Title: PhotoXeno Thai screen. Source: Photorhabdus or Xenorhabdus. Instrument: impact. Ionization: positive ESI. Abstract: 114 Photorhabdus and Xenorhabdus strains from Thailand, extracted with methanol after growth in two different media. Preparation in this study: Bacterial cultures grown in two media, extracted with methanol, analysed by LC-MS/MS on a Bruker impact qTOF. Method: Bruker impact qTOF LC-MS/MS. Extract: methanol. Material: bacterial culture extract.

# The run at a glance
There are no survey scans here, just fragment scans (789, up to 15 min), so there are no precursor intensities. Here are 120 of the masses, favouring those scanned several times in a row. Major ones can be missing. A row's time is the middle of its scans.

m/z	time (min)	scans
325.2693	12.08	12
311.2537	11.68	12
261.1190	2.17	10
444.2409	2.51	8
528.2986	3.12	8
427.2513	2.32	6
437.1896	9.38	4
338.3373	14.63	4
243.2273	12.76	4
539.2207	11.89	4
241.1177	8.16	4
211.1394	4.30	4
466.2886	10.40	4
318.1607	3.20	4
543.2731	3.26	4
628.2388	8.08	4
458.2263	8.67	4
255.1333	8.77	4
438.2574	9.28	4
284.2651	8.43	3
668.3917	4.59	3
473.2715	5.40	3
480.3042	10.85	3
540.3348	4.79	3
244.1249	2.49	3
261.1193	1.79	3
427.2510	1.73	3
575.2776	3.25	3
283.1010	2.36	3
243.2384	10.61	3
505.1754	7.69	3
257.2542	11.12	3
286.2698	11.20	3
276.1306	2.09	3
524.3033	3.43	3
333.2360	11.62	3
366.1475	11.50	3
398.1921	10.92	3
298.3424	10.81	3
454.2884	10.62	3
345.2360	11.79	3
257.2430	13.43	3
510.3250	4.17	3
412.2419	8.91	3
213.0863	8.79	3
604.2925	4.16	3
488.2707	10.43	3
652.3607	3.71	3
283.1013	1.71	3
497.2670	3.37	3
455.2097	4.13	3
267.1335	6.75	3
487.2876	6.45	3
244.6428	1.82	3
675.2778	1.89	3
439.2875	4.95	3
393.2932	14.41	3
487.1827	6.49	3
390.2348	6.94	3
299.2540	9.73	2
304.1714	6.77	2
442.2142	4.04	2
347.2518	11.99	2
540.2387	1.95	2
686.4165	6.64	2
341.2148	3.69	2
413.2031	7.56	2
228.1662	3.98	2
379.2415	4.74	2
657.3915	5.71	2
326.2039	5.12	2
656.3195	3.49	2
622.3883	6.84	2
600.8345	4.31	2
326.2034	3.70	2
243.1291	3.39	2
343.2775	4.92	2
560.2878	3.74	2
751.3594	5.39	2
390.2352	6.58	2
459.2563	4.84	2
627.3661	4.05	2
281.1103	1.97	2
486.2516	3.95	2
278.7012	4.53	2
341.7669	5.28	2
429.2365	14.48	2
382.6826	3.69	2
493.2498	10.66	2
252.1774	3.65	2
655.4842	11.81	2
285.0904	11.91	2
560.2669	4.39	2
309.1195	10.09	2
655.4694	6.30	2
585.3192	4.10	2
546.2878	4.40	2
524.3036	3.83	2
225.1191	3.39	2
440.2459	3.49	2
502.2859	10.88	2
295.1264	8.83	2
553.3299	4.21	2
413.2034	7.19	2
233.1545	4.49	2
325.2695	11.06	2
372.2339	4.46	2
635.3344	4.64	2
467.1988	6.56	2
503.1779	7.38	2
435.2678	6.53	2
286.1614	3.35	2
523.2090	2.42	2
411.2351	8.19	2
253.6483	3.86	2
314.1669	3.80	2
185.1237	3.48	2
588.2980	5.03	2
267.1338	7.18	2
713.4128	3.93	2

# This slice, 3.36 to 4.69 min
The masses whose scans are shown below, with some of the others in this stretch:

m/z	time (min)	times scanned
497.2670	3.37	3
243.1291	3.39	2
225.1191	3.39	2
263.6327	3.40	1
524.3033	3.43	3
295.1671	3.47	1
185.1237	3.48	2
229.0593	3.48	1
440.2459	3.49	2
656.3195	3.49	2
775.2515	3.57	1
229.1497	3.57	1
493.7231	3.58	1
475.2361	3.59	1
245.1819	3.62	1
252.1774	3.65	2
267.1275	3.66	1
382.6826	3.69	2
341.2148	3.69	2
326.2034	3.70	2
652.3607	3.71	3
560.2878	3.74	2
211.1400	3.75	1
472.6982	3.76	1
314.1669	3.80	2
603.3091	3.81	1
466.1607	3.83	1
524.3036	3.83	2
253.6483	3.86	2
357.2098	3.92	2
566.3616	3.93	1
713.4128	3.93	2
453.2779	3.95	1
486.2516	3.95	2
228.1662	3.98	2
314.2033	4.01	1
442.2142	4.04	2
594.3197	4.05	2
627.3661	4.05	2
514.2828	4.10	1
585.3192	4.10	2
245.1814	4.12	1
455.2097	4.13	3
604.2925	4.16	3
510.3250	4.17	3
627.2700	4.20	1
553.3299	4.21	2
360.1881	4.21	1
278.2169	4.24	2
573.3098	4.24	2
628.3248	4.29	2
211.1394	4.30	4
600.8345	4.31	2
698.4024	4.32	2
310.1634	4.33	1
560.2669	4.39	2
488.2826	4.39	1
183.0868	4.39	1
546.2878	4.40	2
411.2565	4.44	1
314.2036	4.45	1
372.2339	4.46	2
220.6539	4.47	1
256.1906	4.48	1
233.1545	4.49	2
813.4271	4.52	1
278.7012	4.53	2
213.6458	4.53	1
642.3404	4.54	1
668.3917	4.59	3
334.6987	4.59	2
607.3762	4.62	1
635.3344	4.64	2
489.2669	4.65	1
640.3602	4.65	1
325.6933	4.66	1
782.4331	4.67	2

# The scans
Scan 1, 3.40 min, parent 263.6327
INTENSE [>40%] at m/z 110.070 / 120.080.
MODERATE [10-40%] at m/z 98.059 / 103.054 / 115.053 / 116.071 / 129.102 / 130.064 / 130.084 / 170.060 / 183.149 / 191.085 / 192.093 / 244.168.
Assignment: No formula scored well. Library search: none.

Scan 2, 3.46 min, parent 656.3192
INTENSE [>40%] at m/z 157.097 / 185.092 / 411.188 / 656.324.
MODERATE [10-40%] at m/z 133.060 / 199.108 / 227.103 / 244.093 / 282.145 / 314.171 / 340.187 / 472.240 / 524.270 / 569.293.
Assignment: [M+H]+ of C28H45N7O11; a weak lead is CCC(C)C(NC(=O)C(CCC(=O)O)NC(=O)C1CCCN1C(=O)C1CCCN1C(=O)C(N)CO)C(=O)NC(CC(N)=O)C(=O)O or something close to it. Confidence 0.51. Class: Polypeptides.
Structure candidates for C28H45N7O11 [M+H]+, most likely first: CCC(C)C(NC(=O)C(CCC(=O)O)NC(=O)C1CCCN1C(=O)C1CCCN1C(=O)C(N)CO)C(=O)NC(CC(N)=O)C(=O)O, p=0.28 | other, p=0.72
Peak assignments: 133.060: C4H9N2O3+ | 157.097: C7H13N2O2+ | 185.092: C8H13N2O3+ | 199.108: C9H15N2O3+ | 569.293: C25H41N6O9+ | 656.324: C28H46N7O11+ (precursor)

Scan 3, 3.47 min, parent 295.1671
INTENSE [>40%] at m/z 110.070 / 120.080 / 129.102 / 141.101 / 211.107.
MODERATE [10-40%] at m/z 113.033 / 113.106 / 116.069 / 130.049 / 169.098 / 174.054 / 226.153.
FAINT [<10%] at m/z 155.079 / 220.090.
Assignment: Low-mass fragments fit 116.069 C5H10NO2+, 113.106 C6H13N2+. No formula scored well. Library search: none.

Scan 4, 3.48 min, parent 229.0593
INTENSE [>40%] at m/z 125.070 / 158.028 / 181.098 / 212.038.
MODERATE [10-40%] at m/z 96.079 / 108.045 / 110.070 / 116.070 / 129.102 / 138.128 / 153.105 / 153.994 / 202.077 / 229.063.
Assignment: Low-mass fragments fit 116.070 C5H10NO2+. No formula scored well. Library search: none.

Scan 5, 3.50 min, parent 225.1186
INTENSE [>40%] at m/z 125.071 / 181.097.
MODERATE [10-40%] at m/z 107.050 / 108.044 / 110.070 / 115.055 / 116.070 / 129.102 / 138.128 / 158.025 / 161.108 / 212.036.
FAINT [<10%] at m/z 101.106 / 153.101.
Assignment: Low-mass fragments fit 138.128 C9H16N+, 116.070 C5H10NO2+, 101.106 C5H13N2+. No formula scored well. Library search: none.

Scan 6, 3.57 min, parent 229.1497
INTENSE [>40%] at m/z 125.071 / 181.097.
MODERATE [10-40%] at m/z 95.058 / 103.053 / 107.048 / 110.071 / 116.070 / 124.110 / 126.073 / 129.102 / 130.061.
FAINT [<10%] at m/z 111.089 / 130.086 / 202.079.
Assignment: No formula scored well. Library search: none.

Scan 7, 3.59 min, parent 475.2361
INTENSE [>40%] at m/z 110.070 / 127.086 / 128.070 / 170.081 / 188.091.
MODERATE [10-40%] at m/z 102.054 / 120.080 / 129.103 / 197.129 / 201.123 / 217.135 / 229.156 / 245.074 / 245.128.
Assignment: Ion C20H35N4O9+, likely [M+H]+ of C20H34N4O9; structure open. Confidence 0.89. Class: Polypeptides. This scan alone may not settle the call.
Peak assignments: 102.054: C4H8NO2+ | 110.070: C5H8N3+ | 127.086: C6H11N2O+ | 128.070: C6H10NO2+ | 129.103: C6H13N2O+ | 170.081: C8H12NO3+ | 188.091: C8H14NO4+ | 197.129: C10H17N2O2+ | 201.123: C9H17N2O3+ | 217.135: C13H17N2O+ | 245.128: C14H17N2O2+

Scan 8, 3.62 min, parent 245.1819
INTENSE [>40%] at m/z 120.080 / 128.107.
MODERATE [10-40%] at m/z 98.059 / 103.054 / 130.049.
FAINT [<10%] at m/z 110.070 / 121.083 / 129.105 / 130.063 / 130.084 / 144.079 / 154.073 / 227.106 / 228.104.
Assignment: Formula candidates: C12H25N2O3+ 0.16. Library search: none.

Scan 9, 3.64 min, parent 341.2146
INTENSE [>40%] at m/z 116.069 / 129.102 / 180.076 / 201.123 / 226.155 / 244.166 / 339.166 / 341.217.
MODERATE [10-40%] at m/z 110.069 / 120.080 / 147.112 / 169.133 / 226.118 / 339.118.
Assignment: Ion C16H29N4O4+, likely [M+H]+ of C16H28N4O4; structure open. Confidence 0.91.
Structure candidates for C16H28N4O4 [M+H]+, most likely first: Pro-Lys-Pro, NCCCCC(NC(=O)C1CCCN1)C(=O)N1CCCC1C(=O)O, p=0.44 | prolylprolyllysine, NCCCCC(NC(=O)C1CCCN1C(=O)C1CCCN1)C(=O)O, p=0.05 | other, p=0.51
Peak assignments: 110.069: C5H8N3+ | 116.069: C5H10NO2+ | 129.102: C6H13N2O+ | 147.112: C6H15N2O2+ | 169.133: C9H17N2O+ | 180.076: C8H10N3O2+ | 201.123: C9H17N2O3+ | 226.118: C10H16N3O3+ | 226.155: C11H20N3O2+ | 244.166: C11H22N3O3+ | 341.217: C16H29N4O4+ (precursor)

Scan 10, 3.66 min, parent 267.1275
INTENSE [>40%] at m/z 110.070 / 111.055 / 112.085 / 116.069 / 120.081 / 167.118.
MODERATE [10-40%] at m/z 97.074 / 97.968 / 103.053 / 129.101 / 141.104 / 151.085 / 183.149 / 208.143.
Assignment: Low-mass fragments fit 116.069 C5H10NO2+. No formula scored well. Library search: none.

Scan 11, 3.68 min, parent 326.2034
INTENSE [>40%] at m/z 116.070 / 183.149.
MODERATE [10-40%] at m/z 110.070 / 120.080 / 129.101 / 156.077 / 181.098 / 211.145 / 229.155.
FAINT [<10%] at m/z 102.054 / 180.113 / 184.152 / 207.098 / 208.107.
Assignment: Ion C16H28N3O4+, likely [M+H]+ of C16H27N3O4; structure open. Confidence 0.81.
Peak assignments: 102.054: C4H8NO2+ | 110.070: C5H8N3+ | 116.070: C5H10NO2+ | 129.101: C6H13N2O+ | 180.113: C9H14N3O+ | 181.098: C9H13N2O2+ | 183.149: C10H19N2O+ | 208.107: C10H14N3O2+ | 211.145: C11H19N2O2+ | 229.155: C11H21N2O3+

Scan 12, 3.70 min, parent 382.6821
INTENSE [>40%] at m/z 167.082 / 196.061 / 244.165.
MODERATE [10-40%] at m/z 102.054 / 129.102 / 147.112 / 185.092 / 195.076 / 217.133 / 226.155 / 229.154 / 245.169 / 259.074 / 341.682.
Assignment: Low-mass fragments fit 102.054 C4H8NO2+. No formula scored well. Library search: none.

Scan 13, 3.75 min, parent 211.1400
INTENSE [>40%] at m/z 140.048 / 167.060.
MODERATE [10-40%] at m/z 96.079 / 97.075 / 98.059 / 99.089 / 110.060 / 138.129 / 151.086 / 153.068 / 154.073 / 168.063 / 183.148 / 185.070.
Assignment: Low-mass fragments fit 138.129 C9H16N+. No formula scored well. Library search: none.

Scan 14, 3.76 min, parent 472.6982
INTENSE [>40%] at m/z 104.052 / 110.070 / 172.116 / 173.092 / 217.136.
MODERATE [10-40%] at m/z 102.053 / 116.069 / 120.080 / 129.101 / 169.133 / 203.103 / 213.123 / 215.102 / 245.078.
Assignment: Low-mass fragments fit 116.069 C5H10NO2+, 102.053 C4H8NO2+. No formula scored well. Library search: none.

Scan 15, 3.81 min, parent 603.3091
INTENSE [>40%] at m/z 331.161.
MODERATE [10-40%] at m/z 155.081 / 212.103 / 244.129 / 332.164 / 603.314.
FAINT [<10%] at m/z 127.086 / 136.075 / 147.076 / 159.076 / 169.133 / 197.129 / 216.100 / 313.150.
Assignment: Ion C29H43N6O8+, likely [M+H]+ of C29H42N6O8; structure open. Confidence 0.89.
Structure candidates for C29H42N6O8 [M+H]+, most likely first: CC(C)C(N)C(=O)N1CCCC1C(=O)NC(Cc1ccc(O)cc1)C(=O)N1CCCC1C(=O)NC(CCC(N)=O)C(=O)O, p=0.43 | other, p=0.57
Peak assignments: 127.086: C6H11N2O+ | 136.075: C8H10NO+ | 147.076: C5H11N2O3+ | 155.081: C7H11N2O2+ | 159.076: C6H11N2O3+ | 169.133: C9H17N2O+ | 197.129: C10H17N2O2+ | 212.103: C9H14N3O3+ | 216.100: C13H14NO2+ | 603.314: C29H43N6O8+ (precursor)

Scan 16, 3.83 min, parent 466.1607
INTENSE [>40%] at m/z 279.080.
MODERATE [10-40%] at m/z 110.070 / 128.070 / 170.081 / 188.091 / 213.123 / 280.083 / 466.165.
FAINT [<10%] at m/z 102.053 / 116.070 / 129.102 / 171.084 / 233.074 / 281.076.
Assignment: Low-mass fragments fit 116.070 C5H10NO2+, 102.053 C4H8NO2+. Formula candidates: C21H28N3O7S+ 0.10. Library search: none.

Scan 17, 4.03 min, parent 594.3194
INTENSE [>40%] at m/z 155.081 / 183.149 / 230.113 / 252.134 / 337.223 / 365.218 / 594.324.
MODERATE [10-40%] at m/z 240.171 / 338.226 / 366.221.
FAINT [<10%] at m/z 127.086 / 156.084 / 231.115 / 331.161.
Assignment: [M+H]+ of C27H43N7O8; a weak lead is CCC(C)C(NC(=O)C1CCCN1C(=O)CNC(=O)C1CCCN1)C(=O)N1CCCC1C(=O)NC(CC(N)=O)C(=O)O or something close to it. Confidence 0.68.
Peak assignments: 127.086: C6H11N2O+ | 155.081: C7H11N2O2+ | 183.149: C10H19N2O+ | 594.324: C27H44N7O8+ (precursor)

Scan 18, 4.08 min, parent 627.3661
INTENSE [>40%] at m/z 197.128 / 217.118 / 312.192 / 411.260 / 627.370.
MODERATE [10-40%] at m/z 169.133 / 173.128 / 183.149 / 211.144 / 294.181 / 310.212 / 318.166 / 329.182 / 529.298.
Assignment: [M+H]+ of C29H50N6O9; a weak lead is CCC(C)C(NC(=O)C1CCCN1C(=O)C(N)C(C)C)C(=O)NC(C(=O)N1CCCC1C(=O)NC(C(=O)O)C(C)O)C(C)O or something close to it. Confidence 0.52. Class: Polypeptides.
Structure candidates for C29H50N6O9 [M+H]+, most likely first: CCC(C)C(NC(=O)C1CCCN1C(=O)C(N)C(C)C)C(=O)NC(C(=O)N1CCCC1C(=O)NC(C(=O)O)C(C)O)C(C)O, p=0.26 | CC(C)CC(NC(=O)C1CCCN1C(=O)C(N)C(C)C)C(=O)NC(C(=O)N1CCCC1C(=O)NC(C(=O)O)C(C)O)C(C)O (in silico), p=0.06 | other, p=0.68
Peak assignments: 169.133: C9H17N2O+ | 173.128: C8H17N2O2+ | 183.149: C10H19N2O+ | 197.128: C10H17N2O2+ | 211.144: C11H19N2O2+ | 627.370: C29H51N6O9+ (precursor)

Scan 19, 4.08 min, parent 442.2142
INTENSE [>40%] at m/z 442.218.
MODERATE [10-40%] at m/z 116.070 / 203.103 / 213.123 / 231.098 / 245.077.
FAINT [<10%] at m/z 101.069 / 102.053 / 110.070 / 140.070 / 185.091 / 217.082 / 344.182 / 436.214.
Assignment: Ion formula probably C20H32N3O8+. This ion alone may not settle the call. Confidence 0.59.
Peak assignments: 101.069: C4H9N2O+ | 102.053: C4H8NO2+ | 110.070: C5H8N3+ | 116.070: C5H10NO2+ | 140.070: C7H10NO2+ | 185.091: C8H13N2O3+ | 203.103: C8H15N2O4+ | 213.123: C10H17N2O3+ | 245.077: C9H13N2O6+ | 344.182: C15H26N3O6+ | 442.218: C20H32N3O8+ (precursor)

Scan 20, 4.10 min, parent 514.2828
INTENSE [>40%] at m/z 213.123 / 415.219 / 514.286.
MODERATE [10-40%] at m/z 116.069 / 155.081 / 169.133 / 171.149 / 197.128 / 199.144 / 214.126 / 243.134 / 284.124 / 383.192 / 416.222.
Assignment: Ion C23H40N5O8+, likely [M+H]+ of C23H39N5O8; structure open. Confidence 0.76.
Peak assignments: 116.069: C5H10NO2+ | 155.081: C7H11N2O2+ | 169.133: C9H17N2O+ | 171.149: C9H19N2O+ | 197.128: C10H17N2O2+ | 199.144: C10H19N2O2+ | 213.123: C10H17N2O3+ | 243.134: C11H19N2O4+ | 284.124: C12H18N3O5+ | 415.219: C18H31N4O7+ | 514.286: C23H40N5O8+ (precursor)

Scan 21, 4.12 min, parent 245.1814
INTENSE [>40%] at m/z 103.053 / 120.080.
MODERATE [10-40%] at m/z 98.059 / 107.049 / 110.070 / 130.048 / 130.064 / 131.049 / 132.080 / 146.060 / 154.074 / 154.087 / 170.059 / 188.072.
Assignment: Formula candidates: C12H25N2O3+ 0.08. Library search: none.

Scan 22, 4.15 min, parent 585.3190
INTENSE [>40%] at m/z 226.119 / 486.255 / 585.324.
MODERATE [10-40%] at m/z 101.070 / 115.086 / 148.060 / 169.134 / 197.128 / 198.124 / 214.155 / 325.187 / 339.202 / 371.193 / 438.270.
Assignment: [M+H]+ of C26H44N6O9; a weak lead is CC(C)CC(NC(=O)C(CCC(N)=O)NC(=O)C1CCCN1C(=O)C(N)C(C)C)C(=O)NC(CCC(=O)O)C(=O)O or something close to it. Confidence 0.52. Class: Polypeptides.
Structure candidates for C26H44N6O9 [M+H]+, most likely first: CC(C)CC(NC(=O)C(CCC(N)=O)NC(=O)C1CCCN1C(=O)C(N)C(C)C)C(=O)NC(CCC(=O)O)C(=O)O, p=0.22 | CCC(C)C(NC(=O)C(CCC(N)=O)NC(=O)C1CCCN1C(=O)C(N)C(C)C)C(=O)NC(CCC(=O)O)C(=O)O (in silico), p=0.04 | other, p=0.74
Peak assignments: 101.070: C4H9N2O+ | 115.086: C5H11N2O+ | 169.134: C9H17N2O+ | 197.128: C10H17N2O2+ | 214.155: C10H20N3O2+ | 371.193: C16H27N4O6+ | 486.255: C21H36N5O8+ | 585.324: C26H45N6O9+ (precursor)

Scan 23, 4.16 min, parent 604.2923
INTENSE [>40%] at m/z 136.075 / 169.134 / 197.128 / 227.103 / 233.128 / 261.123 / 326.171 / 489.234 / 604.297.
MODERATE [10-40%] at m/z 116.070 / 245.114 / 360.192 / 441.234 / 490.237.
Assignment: Likely beta-casochemotide-1, CC(C)C(NC(=O)C1CCCN1C(=O)C(N)Cc1ccc(O)cc1)C(=O)NC(CCC(=O)O)C(=O)N1CCCC1C(=O)O or a close isomer (C29H41N5O9, [M+H]+). Confidence 0.74. Class: Polypeptides.
Peak assignments: 116.070: C5H10NO2+ | 136.075: C8H10NO+ | 169.134: C9H17N2O+ | 197.128: C10H17N2O2+ | 227.103: C10H15N2O4+ | 489.234: C24H33N4O7+ | 604.297: C29H42N5O9+ (precursor)

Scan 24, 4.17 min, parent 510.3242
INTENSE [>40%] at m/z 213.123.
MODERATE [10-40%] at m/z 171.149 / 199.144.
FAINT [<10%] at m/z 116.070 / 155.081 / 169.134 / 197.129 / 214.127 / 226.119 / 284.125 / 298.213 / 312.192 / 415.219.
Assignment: Likely CC(C)C(N)C(=O)NC(C(=O)NC(C(=O)N1CCCC1C(=O)N1CCCC1C(=O)O)C(C)C)C(C)C or a close isomer (C25H43N5O6, [M+H]+). Confidence 0.77. Class: Polypeptides.
Peak assignments: 116.070: C5H10NO2+ | 171.149: C9H19N2O+ | 197.129: C10H17N2O2+ | 199.144: C10H19N2O2+ | 213.123: C10H17N2O3+

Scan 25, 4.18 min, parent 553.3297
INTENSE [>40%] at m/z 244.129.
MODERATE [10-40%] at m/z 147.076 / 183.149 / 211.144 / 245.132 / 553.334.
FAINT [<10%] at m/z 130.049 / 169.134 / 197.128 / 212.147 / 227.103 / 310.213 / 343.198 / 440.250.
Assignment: [M+H]+ of C26H44N6O7; a weak lead is CC(C)CC(N)C(=O)N1CCCC1C(=O)NC(C(=O)N1CCCC1C(=O)NC(CCC(N)=O)C(=O)O)C(C)C or something close to it. Confidence 0.54.
Peak assignments: 147.076: C5H11N2O3+ | 183.149: C10H19N2O+ | 211.144: C11H19N2O2+ | 553.334: C26H45N6O7+ (precursor)

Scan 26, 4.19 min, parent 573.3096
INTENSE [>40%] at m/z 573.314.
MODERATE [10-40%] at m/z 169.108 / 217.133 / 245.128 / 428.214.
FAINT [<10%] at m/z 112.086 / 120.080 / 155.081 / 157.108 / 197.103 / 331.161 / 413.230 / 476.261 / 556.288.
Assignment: [M+H]+ of C27H40N8O6; a weak lead is NC(N)=NCCCC(N)C(=O)NCC(=O)N1CCCC1C(=O)NC(Cc1ccccc1)C(=O)N1CCCC1C(=O)O or something close to it. Confidence 0.51.
Structure candidates for C27H40N8O6 [M+H]+, most likely first: NC(N)=NCCCC(N)C(=O)NCC(=O)N1CCCC1C(=O)NC(Cc1ccccc1)C(=O)N1CCCC1C(=O)O, p=0.10 | other, p=0.90
Peak assignments: 112.086: C5H10N3+ | 155.081: C7H11N2O2+ | 157.108: C6H13N4O+ | 169.108: C7H13N4O+ | 197.103: C8H13N4O2+ | 217.133: C13H17N2O+ | 476.261: C22H34N7O5+ | 556.288: C27H38N7O6+ | 573.314: C27H41N8O6+ (precursor)

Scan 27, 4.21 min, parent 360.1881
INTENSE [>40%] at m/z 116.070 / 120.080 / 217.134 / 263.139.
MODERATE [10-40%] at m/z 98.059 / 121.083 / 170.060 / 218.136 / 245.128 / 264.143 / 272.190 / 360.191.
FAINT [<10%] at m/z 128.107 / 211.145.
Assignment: [M+H]+ of C19H25N3O4; a weak lead is Pro-Phe-Pro, O=C(NC(Cc1ccccc1)C(=O)N1CCCC1C(=O)O)C1CCCN1 or something close to it. Confidence 0.55. Class: Polypeptides.
Peak assignments: 98.059: C5H8NO+ | 116.070: C5H10NO2+ | 128.107: C7H14NO+ | 170.060: C11H8NO+ | 217.134: C13H17N2O+ | 245.128: C14H17N2O2+ | 263.139: C14H19N2O3+ | 360.191: C19H26N3O4+ (precursor)

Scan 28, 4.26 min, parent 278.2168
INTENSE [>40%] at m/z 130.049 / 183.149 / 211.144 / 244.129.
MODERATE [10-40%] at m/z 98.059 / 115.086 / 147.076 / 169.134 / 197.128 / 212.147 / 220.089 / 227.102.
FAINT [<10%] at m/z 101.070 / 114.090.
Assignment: Low-mass fragments fit 115.086 C5H11N2O+, 101.070 C4H9N2O+. No formula scored well. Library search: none.

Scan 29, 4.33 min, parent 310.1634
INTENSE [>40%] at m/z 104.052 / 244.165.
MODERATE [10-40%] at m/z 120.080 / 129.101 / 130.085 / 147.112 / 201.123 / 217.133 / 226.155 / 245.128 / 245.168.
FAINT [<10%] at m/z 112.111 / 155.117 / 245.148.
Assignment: Low-mass fragments fit 112.111 C7H14N+. No formula scored well. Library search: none.

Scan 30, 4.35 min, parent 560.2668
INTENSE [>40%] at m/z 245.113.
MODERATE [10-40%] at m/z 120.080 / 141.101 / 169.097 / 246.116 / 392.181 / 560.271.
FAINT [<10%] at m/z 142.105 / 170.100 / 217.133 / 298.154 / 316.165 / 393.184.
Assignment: Likely CC(N)C(=O)N1CCCC1C(=O)NC(Cc1ccccc1)C(=O)N1CCCC1C(=O)NC(CCC(=O)O)C(=O)O or a close isomer (C27H37N5O8, [M+H]+). Confidence 0.78. Class: Polypeptides.
Peak assignments: 141.101: C7H13N2O+ | 169.097: C8H13N2O2+ | 217.133: C13H17N2O+ | 560.271: C27H38N5O8+ (precursor)

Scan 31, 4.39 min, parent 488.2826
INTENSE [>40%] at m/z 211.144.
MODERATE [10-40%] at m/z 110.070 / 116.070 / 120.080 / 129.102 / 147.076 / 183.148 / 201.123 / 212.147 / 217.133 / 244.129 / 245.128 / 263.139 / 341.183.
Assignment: Low-mass fragments fit 116.070 C5H10NO2+. No formula scored well. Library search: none.

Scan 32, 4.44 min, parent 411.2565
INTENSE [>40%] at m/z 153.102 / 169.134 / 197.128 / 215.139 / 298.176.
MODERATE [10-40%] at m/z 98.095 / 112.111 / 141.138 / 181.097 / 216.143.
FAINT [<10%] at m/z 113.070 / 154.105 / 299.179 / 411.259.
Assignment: Ion C20H35N4O5+, likely [M+H]+ of C20H34N4O5; structure open. Confidence 0.87.
Peak assignments: 98.095: C6H12N+ | 112.111: C7H14N+ | 113.070: C5H9N2O+ | 141.138: C8H17N2+ | 153.102: C8H13N2O+ | 169.134: C9H17N2O+ | 181.097: C9H13N2O2+ | 197.128: C10H17N2O2+ | 215.139: C10H19N2O3+ | 411.259: C20H35N4O5+ (precursor)

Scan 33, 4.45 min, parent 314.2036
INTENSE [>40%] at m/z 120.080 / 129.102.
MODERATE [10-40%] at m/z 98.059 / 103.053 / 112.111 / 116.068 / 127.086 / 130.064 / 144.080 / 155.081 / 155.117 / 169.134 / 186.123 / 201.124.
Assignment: Composition C15H28N3O4+; not identified further. This scan alone may not settle the call. Confidence 0.95.
Peak assignments: 98.059: C5H8NO+ | 103.053: C8H7+ | 112.111: C7H14N+ | 116.068: C5H10NO2+ | 127.086: C6H11N2O+ | 129.102: C6H13N2O+ | 130.064: C9H8N+ | 144.080: C10H10N+ | 155.081: C7H11N2O2+ | 155.117: C8H15N2O+ | 169.134: C9H17N2O+ | 186.123: C8H16N3O2+

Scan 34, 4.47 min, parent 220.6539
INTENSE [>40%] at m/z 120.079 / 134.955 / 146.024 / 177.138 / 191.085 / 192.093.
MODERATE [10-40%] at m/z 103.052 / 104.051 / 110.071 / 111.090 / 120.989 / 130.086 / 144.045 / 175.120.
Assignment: No formula scored well. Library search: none.

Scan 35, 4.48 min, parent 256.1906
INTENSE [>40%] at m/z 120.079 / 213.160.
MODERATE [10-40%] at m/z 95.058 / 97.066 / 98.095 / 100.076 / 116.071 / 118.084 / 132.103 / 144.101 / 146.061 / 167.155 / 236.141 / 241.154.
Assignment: Low-mass fragments fit 118.084 C5H12NO2+, 116.071 C5H10NO2+, 98.095 C6H12N+, 97.066 C6H9O+. No formula scored well. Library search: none.

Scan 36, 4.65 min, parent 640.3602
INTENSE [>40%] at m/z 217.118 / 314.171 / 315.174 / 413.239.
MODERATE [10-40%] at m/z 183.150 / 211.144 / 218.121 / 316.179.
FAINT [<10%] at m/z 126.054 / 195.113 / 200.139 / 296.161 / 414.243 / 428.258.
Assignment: Ion C29H50N7O9+, likely [M+H]+ of C29H49N7O9; structure open. Confidence 0.92. Class: Polypeptides.
Peak assignments: 126.054: C6H8NO2+ | 183.150: C10H19N2O+ | 195.113: C10H15N2O2+ | 200.139: C9H18N3O2+

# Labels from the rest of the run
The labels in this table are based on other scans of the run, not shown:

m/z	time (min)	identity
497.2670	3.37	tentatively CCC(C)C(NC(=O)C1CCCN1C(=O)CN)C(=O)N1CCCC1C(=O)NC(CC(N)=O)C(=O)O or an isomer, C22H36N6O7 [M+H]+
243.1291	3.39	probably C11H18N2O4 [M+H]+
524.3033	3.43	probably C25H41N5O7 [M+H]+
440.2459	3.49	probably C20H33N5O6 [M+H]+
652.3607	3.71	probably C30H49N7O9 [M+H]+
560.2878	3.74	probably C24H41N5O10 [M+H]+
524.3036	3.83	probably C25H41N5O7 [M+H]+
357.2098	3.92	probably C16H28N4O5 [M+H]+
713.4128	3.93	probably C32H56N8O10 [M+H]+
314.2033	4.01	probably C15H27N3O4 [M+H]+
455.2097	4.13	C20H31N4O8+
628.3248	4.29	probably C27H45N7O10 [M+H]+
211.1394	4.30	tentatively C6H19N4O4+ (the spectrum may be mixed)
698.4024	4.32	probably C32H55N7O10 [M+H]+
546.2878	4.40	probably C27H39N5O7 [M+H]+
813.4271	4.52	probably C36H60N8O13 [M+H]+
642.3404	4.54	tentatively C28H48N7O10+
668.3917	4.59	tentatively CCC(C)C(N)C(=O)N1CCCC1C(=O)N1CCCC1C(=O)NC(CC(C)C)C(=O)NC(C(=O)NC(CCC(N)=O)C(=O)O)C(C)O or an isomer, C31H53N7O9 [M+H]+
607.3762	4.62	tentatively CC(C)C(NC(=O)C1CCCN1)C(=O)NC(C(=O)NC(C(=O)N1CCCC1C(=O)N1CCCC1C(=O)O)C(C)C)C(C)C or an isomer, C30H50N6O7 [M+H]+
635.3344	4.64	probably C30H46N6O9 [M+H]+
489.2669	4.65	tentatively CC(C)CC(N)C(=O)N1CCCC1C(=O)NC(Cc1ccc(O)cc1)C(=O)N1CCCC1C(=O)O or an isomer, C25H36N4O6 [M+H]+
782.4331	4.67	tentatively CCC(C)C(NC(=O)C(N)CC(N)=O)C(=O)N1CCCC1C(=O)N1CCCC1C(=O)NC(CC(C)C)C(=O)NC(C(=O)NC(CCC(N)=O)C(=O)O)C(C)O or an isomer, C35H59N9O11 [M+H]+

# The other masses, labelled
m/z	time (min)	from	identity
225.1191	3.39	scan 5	unknown
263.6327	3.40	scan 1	unknown
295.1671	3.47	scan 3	unknown
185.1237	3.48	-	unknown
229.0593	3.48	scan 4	unknown
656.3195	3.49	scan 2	tentatively CCC(C)C(NC(=O)C(CCC(=O)O)NC(=O)C1CCCN1C(=O)C1CCCN1C(=O)C(N)CO)C(=O)NC(CC(N)=O)C(=O)O or an isomer, C28H45N7O11 [M+H]+
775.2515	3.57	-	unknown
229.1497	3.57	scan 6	unknown
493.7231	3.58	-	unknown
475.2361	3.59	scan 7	probably C20H34N4O9 [M+H]+
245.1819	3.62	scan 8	unknown
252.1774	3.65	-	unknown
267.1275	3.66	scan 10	unknown
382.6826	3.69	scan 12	unknown
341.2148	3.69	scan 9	probably C16H28N4O4 [M+H]+
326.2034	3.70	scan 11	probably C16H27N3O4 [M+H]+
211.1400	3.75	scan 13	unknown
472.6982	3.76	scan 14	unknown
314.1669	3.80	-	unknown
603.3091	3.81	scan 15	probably C29H42N6O8 [M+H]+
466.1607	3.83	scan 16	unknown
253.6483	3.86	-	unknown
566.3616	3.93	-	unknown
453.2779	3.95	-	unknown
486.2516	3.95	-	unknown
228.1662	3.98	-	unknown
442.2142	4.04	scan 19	tentatively C20H32N3O8+
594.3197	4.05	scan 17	tentatively CCC(C)C(NC(=O)C1CCCN1C(=O)CNC(=O)C1CCCN1)C(=O)N1CCCC1C(=O)NC(CC(N)=O)C(=O)O or an isomer, C27H43N7O8 [M+H]+
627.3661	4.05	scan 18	tentatively CCC(C)C(NC(=O)C1CCCN1C(=O)C(N)C(C)C)C(=O)NC(C(=O)N1CCCC1C(=O)NC(C(=O)O)C(C)O)C(C)O or an isomer, C29H50N6O9 [M+H]+
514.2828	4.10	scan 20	probably C23H39N5O8 [M+H]+
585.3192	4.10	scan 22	tentatively CC(C)CC(NC(=O)C(CCC(N)=O)NC(=O)C1CCCN1C(=O)C(N)C(C)C)C(=O)NC(CCC(=O)O)C(=O)O or an isomer, C26H44N6O9 [M+H]+
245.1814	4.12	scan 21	unknown
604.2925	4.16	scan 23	likely beta-casochemotide-1 or an isomer, C29H41N5O9 [M+H]+
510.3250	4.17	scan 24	likely CC(C)C(N)C(=O)NC(C(=O)NC(C(=O)N1CCCC1C(=O)N1CCCC1C(=O)O)C(C)C)C(C)C or an isomer, C25H43N5O6 [M+H]+
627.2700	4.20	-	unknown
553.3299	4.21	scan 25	tentatively CC(C)CC(N)C(=O)N1CCCC1C(=O)NC(C(=O)N1CCCC1C(=O)NC(CCC(N)=O)C(=O)O)C(C)C or an isomer, C26H44N6O7 [M+H]+
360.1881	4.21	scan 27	tentatively Pro-Phe-Pro or an isomer, C19H25N3O4 [M+H]+
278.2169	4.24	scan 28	unknown
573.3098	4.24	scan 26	tentatively NC(N)=NCCCC(N)C(=O)NCC(=O)N1CCCC1C(=O)NC(Cc1ccccc1)C(=O)N1CCCC1C(=O)O or an isomer, C27H40N8O6 [M+H]+
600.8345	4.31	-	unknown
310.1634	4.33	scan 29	unknown
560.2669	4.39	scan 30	likely CC(N)C(=O)N1CCCC1C(=O)NC(Cc1ccccc1)C(=O)N1CCCC1C(=O)NC(CCC(=O)O)C(=O)O or an isomer, C27H37N5O8 [M+H]+
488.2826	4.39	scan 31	unknown
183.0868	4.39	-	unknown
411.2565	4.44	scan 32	probably C20H34N4O5 [M+H]+
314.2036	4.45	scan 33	probably C15H28N3O4+
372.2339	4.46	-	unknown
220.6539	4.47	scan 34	unknown
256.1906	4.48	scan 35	unknown
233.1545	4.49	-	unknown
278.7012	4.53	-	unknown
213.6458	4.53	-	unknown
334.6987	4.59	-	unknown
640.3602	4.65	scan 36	probably C29H49N7O9 [M+H]+
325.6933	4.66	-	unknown